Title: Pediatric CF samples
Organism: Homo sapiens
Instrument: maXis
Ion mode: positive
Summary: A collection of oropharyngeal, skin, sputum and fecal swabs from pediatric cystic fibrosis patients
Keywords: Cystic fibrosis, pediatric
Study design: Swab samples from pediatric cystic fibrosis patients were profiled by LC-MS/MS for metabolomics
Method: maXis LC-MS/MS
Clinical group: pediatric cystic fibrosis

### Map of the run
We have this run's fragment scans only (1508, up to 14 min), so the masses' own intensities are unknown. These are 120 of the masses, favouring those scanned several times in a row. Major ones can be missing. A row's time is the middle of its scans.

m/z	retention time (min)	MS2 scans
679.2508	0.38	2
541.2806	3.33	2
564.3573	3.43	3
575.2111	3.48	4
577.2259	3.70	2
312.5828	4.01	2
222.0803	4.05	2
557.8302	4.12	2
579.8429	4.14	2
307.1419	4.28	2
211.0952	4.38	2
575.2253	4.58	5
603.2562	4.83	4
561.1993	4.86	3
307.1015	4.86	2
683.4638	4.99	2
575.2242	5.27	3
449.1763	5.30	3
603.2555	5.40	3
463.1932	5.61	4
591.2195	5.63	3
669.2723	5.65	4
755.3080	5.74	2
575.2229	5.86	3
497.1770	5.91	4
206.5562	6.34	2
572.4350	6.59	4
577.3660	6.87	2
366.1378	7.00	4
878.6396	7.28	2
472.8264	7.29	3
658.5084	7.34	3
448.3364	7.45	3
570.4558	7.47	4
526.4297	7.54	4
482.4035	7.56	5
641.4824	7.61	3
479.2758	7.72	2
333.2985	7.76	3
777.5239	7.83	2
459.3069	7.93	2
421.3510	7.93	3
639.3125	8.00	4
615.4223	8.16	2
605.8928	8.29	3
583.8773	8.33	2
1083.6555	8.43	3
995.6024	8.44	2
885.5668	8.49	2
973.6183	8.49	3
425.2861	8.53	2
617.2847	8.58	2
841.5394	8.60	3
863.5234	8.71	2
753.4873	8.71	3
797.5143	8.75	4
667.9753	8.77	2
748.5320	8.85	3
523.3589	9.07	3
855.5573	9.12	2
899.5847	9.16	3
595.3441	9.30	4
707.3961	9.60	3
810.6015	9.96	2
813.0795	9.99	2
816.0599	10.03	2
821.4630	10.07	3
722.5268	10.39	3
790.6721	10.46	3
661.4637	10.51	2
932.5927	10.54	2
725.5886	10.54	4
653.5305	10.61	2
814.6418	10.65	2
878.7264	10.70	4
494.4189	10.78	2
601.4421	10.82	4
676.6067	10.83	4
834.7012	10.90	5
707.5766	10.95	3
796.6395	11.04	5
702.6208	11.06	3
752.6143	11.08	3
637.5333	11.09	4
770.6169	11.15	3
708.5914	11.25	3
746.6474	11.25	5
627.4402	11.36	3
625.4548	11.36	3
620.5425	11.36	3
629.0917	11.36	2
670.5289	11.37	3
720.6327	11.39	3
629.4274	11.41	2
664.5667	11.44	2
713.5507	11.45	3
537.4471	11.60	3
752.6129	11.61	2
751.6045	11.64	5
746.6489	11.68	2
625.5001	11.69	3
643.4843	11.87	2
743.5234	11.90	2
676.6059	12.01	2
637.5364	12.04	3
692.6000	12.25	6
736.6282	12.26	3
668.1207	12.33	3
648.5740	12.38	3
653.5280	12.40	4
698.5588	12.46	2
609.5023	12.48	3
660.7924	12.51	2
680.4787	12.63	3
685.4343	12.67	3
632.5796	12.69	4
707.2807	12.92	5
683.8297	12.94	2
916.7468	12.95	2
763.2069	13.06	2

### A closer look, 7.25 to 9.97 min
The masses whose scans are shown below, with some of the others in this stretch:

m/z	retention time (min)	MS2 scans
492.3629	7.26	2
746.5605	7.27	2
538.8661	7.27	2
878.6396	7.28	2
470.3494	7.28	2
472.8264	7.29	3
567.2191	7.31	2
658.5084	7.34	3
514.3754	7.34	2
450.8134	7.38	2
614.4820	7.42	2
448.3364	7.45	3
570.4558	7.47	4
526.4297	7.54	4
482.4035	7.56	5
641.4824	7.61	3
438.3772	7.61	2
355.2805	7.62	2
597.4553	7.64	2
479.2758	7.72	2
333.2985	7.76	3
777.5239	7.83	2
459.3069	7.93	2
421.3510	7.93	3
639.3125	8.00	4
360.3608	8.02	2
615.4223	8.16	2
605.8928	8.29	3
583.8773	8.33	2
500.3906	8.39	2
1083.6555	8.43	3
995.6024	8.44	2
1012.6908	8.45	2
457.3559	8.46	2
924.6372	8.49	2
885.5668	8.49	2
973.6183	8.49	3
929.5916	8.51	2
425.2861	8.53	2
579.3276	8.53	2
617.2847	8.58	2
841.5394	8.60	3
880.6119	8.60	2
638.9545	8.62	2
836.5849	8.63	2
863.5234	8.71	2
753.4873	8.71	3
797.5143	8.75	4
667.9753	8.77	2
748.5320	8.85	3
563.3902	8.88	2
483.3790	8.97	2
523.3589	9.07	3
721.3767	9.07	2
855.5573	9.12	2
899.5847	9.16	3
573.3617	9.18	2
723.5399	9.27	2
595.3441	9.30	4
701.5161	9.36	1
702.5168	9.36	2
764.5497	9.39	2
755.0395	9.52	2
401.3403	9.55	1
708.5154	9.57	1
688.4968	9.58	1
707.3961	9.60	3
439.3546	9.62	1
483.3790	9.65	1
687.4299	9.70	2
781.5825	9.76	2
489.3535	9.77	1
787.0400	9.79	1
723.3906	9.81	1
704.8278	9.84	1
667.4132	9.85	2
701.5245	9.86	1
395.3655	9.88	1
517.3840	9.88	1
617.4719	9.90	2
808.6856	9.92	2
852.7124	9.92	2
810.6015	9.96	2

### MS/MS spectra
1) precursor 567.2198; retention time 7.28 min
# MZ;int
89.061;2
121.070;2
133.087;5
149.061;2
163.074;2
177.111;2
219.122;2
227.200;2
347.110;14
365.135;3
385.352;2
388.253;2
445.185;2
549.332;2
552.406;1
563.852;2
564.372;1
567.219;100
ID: Ion formula probably C29H36NaO10+. This scan alone may not settle the call. (p = 0.81).
Peak formulas, by exact mass: 567.219 = C29H36NaO10+ precursor; 445.185 = C24H29O8+; 365.135 = C20H22NaO5+; 227.200 = C14H27O2+; 219.122 = C10H19O5+; 177.111 = C8H17O4+; 163.074 = C10H11O2+

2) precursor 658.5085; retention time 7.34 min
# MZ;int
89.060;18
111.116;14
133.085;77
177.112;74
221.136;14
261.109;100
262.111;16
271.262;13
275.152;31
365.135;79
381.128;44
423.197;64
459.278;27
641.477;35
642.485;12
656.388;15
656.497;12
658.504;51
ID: Likely formula C33H68O11 ([M+NH4]+, ion C33H72NO11+).

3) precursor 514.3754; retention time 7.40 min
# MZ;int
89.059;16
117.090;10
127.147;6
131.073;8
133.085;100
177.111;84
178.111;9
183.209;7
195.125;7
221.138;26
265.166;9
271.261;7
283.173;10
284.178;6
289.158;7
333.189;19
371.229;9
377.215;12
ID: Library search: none. Formula: undetermined. Fragments with one fitting formula: 127.147 C9H19+, 89.059 C4H9O2+.

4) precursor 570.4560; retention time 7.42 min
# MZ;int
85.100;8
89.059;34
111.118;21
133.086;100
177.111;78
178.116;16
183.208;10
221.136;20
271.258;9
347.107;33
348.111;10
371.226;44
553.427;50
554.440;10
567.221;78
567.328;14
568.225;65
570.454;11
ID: Likely formula C29H60O9 ([M+NH4]+, ion C29H64NO9+). This scan alone may not settle the call. (p = 0.70).
Peak formulas, by exact mass: 570.454 = C29H64NO9+ precursor; 553.427 = C29H61O9+; 371.226 = C16H35O9+; 177.111 = C8H17O4+; 133.086 = C6H13O3+; 89.059 = C4H9O2+; 85.100 = C6H13+
Candidates for C29H60O9 [M+NH4]+, with the chance of each: CCCCCCCCCCCCCOCCOCCOCCOCCOCCOCCOCCOCCO, p=11%; not listed, p=89%

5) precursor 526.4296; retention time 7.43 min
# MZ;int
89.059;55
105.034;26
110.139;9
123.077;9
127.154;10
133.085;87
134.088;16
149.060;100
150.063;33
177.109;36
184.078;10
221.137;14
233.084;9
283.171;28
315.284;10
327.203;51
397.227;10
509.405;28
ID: Ion formula probably C27H60NO8+. This scan alone may not settle the call. (p = 0.86).
Peak formulas, by exact mass: 509.405 = C27H57O8+; 149.060 = C9H9O2+
Candidates for C27H56O8 [M+NH4]+, with the chance of each: CCCCCCCCCCCCCOCCOCCOCCOCCOCCOCCOCCO, p=9%; CC(C)CCCCCCCCCCOCCOCCOCCOCCOCCOCCOCCO, p=5%; not listed, p=86%

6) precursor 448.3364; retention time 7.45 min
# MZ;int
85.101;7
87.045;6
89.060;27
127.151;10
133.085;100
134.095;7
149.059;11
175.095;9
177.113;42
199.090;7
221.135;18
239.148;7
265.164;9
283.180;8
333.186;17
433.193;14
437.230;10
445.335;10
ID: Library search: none. Formula: undetermined. Fragments with one fitting formula: 89.060 C4H9O2+, 85.101 C6H13+.

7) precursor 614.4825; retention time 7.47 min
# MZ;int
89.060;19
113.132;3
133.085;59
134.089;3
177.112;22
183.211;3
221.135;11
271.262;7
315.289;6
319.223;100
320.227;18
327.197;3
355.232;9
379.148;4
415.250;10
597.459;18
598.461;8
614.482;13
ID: Likely formula C31H64O10 ([M+NH4]+, ion C31H68NO10+).

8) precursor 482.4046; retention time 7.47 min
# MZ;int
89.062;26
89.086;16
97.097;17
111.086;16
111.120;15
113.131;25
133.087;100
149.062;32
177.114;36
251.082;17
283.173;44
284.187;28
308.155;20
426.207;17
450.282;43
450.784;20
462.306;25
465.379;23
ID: The ion is C25H56NO7+. This scan alone may not settle the call. Much of the strong signal is not assigned to this ion.

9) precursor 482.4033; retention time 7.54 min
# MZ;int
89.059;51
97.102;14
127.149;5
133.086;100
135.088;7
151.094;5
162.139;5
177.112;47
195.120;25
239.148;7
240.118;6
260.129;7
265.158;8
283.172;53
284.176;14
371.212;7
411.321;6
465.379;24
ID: Likely formula C25H52O7 ([M+NH4]+, ion C25H56NO7+). (p = 0.92). Class: Organooxygen compounds. This scan alone may not settle the call.
Peak formulas, by exact mass: 465.379 = C25H53O7+; 239.148 = C10H23O6+
Candidates for C25H52O7 [M+NH4]+, with the chance of each: CCCCCCCCCCCCCOCCOCCOCCOCCOCCOCCO, p=16%; CC(C)CCCCCCCCCCOCCOCCOCCOCCOCCOCCO, p=12%; not listed, p=72%

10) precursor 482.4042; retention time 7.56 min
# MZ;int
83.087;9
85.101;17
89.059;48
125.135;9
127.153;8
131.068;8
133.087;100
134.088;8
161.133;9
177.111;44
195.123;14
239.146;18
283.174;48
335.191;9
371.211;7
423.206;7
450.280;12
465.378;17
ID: Likely formula C25H52O7 ([M+NH4]+, ion C25H56NO7+). (p = 0.92). Class: Organooxygen compounds. This scan alone may not settle the call.
Peak formulas, by exact mass: 465.378 = C25H53O7+; 283.174 = C12H27O7+; 195.123 = C8H19O5+; 85.101 = C6H13+
Candidates for C25H52O7 [M+NH4]+, with the chance of each: CCCCCCCCCCCCCOCCOCCOCCOCCOCCOCCO, p=16%; CC(C)CCCCCCCCCCOCCOCCOCCOCCOCCOCCO, p=12%; not listed, p=72%

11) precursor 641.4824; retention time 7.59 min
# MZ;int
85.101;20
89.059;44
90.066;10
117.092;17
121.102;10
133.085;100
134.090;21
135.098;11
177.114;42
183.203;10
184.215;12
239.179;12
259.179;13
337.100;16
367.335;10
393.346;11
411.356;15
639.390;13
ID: Ion formula probably C33H69O11+. This scan alone may not settle the call.

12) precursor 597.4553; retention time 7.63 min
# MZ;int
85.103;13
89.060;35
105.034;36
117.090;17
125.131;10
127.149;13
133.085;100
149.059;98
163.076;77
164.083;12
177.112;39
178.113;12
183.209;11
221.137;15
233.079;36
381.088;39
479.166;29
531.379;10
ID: Ion formula probably C31H65O10+. This scan alone may not settle the call. (p = 0.80).
Peak formulas, by exact mass: 221.137 = C10H21O5+; 183.209 = C13H27+; 177.112 = C8H17O4+; 164.083 = C10H12O2+•; 163.076 = C10H11O2+; 149.059 = C9H9O2+; 133.085 = C6H13O3+; 125.131 = C9H17+; 117.090 = C6H13O2+; 105.034 = C7H5O+; 89.060 = C4H9O2+
Candidates for C31H64O10 [M+H]+, with the chance of each: CCCCCCCCCCCCCOCCOCCOCCOCCOCCOCCOCCOCCOCCO, p=9%; CC(C)CCCCCCCCCCOCCOCCOCCOCCOCCOCCOCCOCCOCCO, p=3%; not listed, p=88%

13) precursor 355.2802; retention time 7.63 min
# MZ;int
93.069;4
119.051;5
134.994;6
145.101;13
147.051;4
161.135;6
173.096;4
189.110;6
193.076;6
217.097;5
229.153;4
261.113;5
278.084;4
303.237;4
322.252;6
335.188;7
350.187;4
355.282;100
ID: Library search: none. Formula: undetermined. Fragments with one fitting formula: 145.101 C11H13+, 93.069 C7H9+.

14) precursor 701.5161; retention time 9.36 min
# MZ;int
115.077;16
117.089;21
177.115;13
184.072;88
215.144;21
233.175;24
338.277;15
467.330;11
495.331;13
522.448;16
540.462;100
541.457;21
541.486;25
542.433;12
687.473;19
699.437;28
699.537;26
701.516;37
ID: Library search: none. Formula: undetermined.

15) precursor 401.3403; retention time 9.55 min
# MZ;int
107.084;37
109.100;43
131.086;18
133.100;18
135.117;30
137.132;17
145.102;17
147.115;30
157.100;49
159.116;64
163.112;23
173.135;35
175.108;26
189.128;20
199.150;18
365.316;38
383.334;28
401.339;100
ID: The ion is C27H45O2+.

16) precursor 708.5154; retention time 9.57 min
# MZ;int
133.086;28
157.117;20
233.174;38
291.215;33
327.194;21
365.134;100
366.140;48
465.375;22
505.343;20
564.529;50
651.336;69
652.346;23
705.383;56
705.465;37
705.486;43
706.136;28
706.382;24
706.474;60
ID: Ion formula probably C37H75NO9P+.

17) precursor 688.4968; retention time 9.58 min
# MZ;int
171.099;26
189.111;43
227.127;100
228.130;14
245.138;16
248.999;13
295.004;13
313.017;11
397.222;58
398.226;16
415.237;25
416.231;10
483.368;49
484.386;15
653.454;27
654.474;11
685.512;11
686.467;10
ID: The ion is C37H70NO10+. This scan alone may not settle the call.

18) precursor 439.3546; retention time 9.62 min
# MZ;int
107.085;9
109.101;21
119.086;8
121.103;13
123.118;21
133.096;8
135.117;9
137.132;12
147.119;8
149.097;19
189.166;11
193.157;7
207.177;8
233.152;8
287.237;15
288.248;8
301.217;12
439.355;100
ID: The ion is C30H47O2+.

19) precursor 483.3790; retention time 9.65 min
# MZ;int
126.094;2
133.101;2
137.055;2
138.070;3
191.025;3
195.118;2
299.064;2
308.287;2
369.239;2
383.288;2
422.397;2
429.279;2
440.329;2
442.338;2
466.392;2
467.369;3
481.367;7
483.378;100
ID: Ion formula probably C30H52NaO3+. This scan alone may not settle the call.

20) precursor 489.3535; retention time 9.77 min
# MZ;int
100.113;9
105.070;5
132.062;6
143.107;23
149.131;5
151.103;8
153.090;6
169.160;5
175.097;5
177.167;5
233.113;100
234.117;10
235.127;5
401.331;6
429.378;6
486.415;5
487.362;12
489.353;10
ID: Likely formula C28H50O5 ([M+Na]+, ion C28H50NaO5+). This scan alone may not settle the call. (p = 0.81).
Peak formulas, by exact mass: 489.353 = C28H50NaO5+ precursor; 233.113 = C12H18NaO3+; 143.107 = C8H15O2+; 105.070 = C8H9+

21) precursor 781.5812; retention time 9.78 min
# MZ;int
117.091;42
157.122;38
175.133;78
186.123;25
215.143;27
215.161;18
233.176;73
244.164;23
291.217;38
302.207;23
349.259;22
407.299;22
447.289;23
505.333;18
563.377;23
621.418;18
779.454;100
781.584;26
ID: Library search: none. Formula: undetermined. Fragments with one fitting formula: 157.122 C9H17O2+.

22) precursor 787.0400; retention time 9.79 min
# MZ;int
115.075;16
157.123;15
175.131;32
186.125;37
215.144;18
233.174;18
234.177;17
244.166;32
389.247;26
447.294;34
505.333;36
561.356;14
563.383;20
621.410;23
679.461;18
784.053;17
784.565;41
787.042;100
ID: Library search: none. Formula: undetermined. Fragments with one fitting formula: 157.123 C9H17O2+, 115.075 C6H11O2+.

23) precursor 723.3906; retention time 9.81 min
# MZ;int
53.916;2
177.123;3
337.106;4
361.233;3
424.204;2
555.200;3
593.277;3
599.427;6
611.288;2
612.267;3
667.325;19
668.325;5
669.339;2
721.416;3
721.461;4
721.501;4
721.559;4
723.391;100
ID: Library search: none. Formula: undetermined.

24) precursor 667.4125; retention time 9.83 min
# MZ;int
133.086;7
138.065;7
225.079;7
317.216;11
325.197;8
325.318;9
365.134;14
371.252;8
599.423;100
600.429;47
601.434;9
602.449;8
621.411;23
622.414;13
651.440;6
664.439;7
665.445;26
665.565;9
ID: Ion formula probably C38H60NaO8+. This scan alone may not settle the call.

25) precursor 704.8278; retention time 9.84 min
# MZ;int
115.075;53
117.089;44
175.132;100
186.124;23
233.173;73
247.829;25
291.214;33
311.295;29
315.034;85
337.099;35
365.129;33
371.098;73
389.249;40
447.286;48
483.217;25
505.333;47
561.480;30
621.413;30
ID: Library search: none. Formula: undetermined. Fragments with one fitting formula: 115.075 C6H11O2+.

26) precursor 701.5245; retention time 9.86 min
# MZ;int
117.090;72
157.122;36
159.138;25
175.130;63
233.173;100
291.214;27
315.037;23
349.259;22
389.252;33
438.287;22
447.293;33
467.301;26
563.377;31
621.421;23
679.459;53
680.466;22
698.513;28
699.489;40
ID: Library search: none. Formula: undetermined. Fragments with one fitting formula: 159.138 C9H19O2+, 157.122 C9H17O2+.

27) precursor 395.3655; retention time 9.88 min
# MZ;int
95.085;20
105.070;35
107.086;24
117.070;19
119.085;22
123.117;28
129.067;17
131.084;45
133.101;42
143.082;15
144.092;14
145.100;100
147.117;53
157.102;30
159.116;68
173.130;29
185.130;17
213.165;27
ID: Ion formula probably C29H47+. (p = 0.88). Class: Steroids and steroid derivatives.
Peak formulas, by exact mass: 159.116 = C12H15+; 147.117 = C11H15+; 145.100 = C11H13+; 133.101 = C10H13+; 123.117 = C9H15+; 119.085 = C9H11+; 117.070 = C9H9+; 107.086 = C8H11+; 105.070 = C8H9+; 95.085 = C7H11+
Candidates, with the chance of each: Ikshusterol, CCC(CCC(C)C1CCC2C3C(O)C=C4CC(O)CCC4(C)C3CCC12C)C(C)C as [M+H-2H2O]+, p=19%; Stigmast-4-ene-3,6-diol, CCC(CCC(C)C1CCC2C3CC(O)C4=CC(O)CCC4(C)C3CCC12C)C(C)C as [M+H-2H2O]+, p=4%; CCC(CCC(C)C1CCC2C3C=CC4=CC=CCC4(C)C3CCC12C)C(C)C as [M+H]+, p=4%; not listed, p=73%

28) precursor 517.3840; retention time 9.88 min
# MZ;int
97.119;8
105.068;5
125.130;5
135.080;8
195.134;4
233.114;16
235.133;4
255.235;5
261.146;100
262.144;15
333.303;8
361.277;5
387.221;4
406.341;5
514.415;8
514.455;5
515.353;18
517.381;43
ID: Likely formula C30H54O5 ([M+Na]+, ion C30H54NaO5+). This scan alone may not settle the call. (p = 0.92).
Peak formulas, by exact mass: 517.381 = C30H54NaO5+ precursor; 261.146 = C14H22NaO3+; 235.133 = C14H19O3+; 233.114 = C12H18NaO3+; 195.134 = C10H20NaO2+; 135.080 = C9H11O+

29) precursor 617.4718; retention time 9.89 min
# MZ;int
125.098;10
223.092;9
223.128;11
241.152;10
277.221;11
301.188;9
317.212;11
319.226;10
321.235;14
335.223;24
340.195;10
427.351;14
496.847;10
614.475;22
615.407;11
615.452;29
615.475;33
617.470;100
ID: Ion formula probably C36H66NaO6+. This scan alone may not settle the call.

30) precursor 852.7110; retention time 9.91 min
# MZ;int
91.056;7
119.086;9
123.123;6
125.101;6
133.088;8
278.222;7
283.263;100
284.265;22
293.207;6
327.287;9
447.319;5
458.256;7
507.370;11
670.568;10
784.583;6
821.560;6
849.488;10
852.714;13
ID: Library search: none. Formula: undetermined. Fragments with one fitting formula: 119.086 C9H11+.

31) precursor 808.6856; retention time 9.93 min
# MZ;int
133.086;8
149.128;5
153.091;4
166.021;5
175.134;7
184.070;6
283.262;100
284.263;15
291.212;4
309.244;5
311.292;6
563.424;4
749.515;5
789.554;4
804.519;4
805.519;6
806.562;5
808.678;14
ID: [M+NH4]+ of C45H90O10; a weak lead is CCCCCCCCCCCCCCCC(=O)OCCOCCOCCOCCOCCOCCOCCOCCOCCCCCCCCCCCCC or something close to it. This scan alone may not settle the call. (p = 0.68).
Peak formulas, by exact mass: 808.678 = C45H94NO10+ precursor; 283.262 = C18H35O2+; 153.091 = C9H13O2+

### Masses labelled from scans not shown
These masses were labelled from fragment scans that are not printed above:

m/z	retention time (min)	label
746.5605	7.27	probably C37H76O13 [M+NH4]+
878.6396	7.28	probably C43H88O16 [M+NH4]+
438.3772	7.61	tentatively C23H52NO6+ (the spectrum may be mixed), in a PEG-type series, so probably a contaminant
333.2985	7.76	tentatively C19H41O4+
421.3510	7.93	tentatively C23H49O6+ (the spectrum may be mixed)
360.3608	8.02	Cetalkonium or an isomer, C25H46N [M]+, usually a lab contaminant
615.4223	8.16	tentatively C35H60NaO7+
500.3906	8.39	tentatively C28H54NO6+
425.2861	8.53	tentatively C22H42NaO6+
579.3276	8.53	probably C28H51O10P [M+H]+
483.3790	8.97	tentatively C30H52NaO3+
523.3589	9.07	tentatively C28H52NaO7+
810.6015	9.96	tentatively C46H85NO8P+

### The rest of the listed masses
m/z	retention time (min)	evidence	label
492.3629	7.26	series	likely an ethoxylated polymer, in a series with steps of C2H4O
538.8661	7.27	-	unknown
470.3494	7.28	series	likely an ethoxylated polymer, in a series with steps of C2H4O
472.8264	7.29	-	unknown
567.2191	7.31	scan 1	tentatively C29H36NaO10+
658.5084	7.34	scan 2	probably C33H68O11 [M+NH4]+, in a PEG-type series, so probably a contaminant
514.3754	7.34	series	likely an ethoxylated polymer, in a series with steps of C2H4O
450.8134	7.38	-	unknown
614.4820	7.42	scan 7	probably C31H64O10 [M+NH4]+, in a PEG-type series, so probably a contaminant
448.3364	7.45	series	likely an ethoxylated polymer, in a series with steps of C2H4O
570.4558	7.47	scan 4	probably C29H60O9 [M+NH4]+, in a PEG-type series, so probably a contaminant
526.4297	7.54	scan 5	tentatively C27H60NO8+, in a PEG-type series, so probably a contaminant
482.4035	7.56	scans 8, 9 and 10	probably C25H52O7 [M+NH4]+, in a PEG-type series, so probably a contaminant
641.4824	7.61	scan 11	tentatively C33H69O11+
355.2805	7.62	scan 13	unknown
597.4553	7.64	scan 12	tentatively C31H65O10+
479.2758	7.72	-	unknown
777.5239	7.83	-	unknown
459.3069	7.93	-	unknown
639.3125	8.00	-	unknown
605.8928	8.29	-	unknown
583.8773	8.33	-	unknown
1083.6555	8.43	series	likely an ethoxylated polymer, in a series with steps of C2H4O
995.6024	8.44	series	likely an ethoxylated polymer, in a series with steps of C2H4O
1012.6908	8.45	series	likely an ethoxylated polymer, in a series with steps of C2H4O
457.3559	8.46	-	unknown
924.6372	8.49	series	likely an ethoxylated polymer, in a series with steps of C2H4O
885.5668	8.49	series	likely an ethoxylated polymer, in a series with steps of C2H4O
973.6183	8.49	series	likely an ethoxylated polymer, in a series with steps of C2H4O
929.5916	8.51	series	likely an ethoxylated polymer, in a series with steps of C2H4O
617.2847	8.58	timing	probably [M+K]+ of the molecule that gives 579.3276 (C28H51O10P)
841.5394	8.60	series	likely an ethoxylated polymer, in a series with steps of C2H4O
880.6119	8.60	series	likely an ethoxylated polymer, in a series with steps of C2H4O
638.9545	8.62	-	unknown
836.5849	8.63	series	likely an ethoxylated polymer, in a series with steps of C2H4O
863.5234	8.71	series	likely an ethoxylated polymer, in a series with steps of C2H4O
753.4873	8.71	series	likely an ethoxylated polymer, in a series with steps of C2H4O
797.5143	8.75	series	likely an ethoxylated polymer, in a series with steps of C2H4O
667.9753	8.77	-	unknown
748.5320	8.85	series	likely an ethoxylated polymer, in a series with steps of C2H4O
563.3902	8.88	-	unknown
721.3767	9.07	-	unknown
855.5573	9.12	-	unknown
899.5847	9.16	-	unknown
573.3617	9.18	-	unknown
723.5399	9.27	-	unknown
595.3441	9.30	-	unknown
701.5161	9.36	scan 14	unknown
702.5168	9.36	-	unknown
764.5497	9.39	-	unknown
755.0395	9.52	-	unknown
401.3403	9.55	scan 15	probably C27H45O2+
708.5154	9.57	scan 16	tentatively C37H75NO9P+
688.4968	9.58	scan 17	probably C37H70NO10+
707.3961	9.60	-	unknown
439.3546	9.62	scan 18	probably C30H47O2+
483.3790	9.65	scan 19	tentatively C30H52NaO3+
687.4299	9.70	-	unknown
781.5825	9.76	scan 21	unknown
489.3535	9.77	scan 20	probably C28H50O5 [M+Na]+
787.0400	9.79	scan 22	unknown
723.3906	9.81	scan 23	unknown
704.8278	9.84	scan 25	unknown
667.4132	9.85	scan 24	tentatively C38H60NaO8+
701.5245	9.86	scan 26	unknown
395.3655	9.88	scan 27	tentatively C29H47+
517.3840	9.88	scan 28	probably C30H54O5 [M+Na]+
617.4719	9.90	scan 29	tentatively C36H66NaO6+
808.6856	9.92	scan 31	tentatively CCCCCCCCCCCCCCCC(=O)OCCOCCOCCOCCOCCOCCOCCOCCOCCCCCCCCCCCCC or an isomer, C45H90O10 [M+NH4]+, usually a lab contaminant
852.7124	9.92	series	likely an ethoxylated polymer, in a series with steps of C2H4O

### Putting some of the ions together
- At 8.53 min, 2 masses probably come from one molecule, C28H51O10P: 579.3276 [M+H]+ and 617.2847 [M+K]+.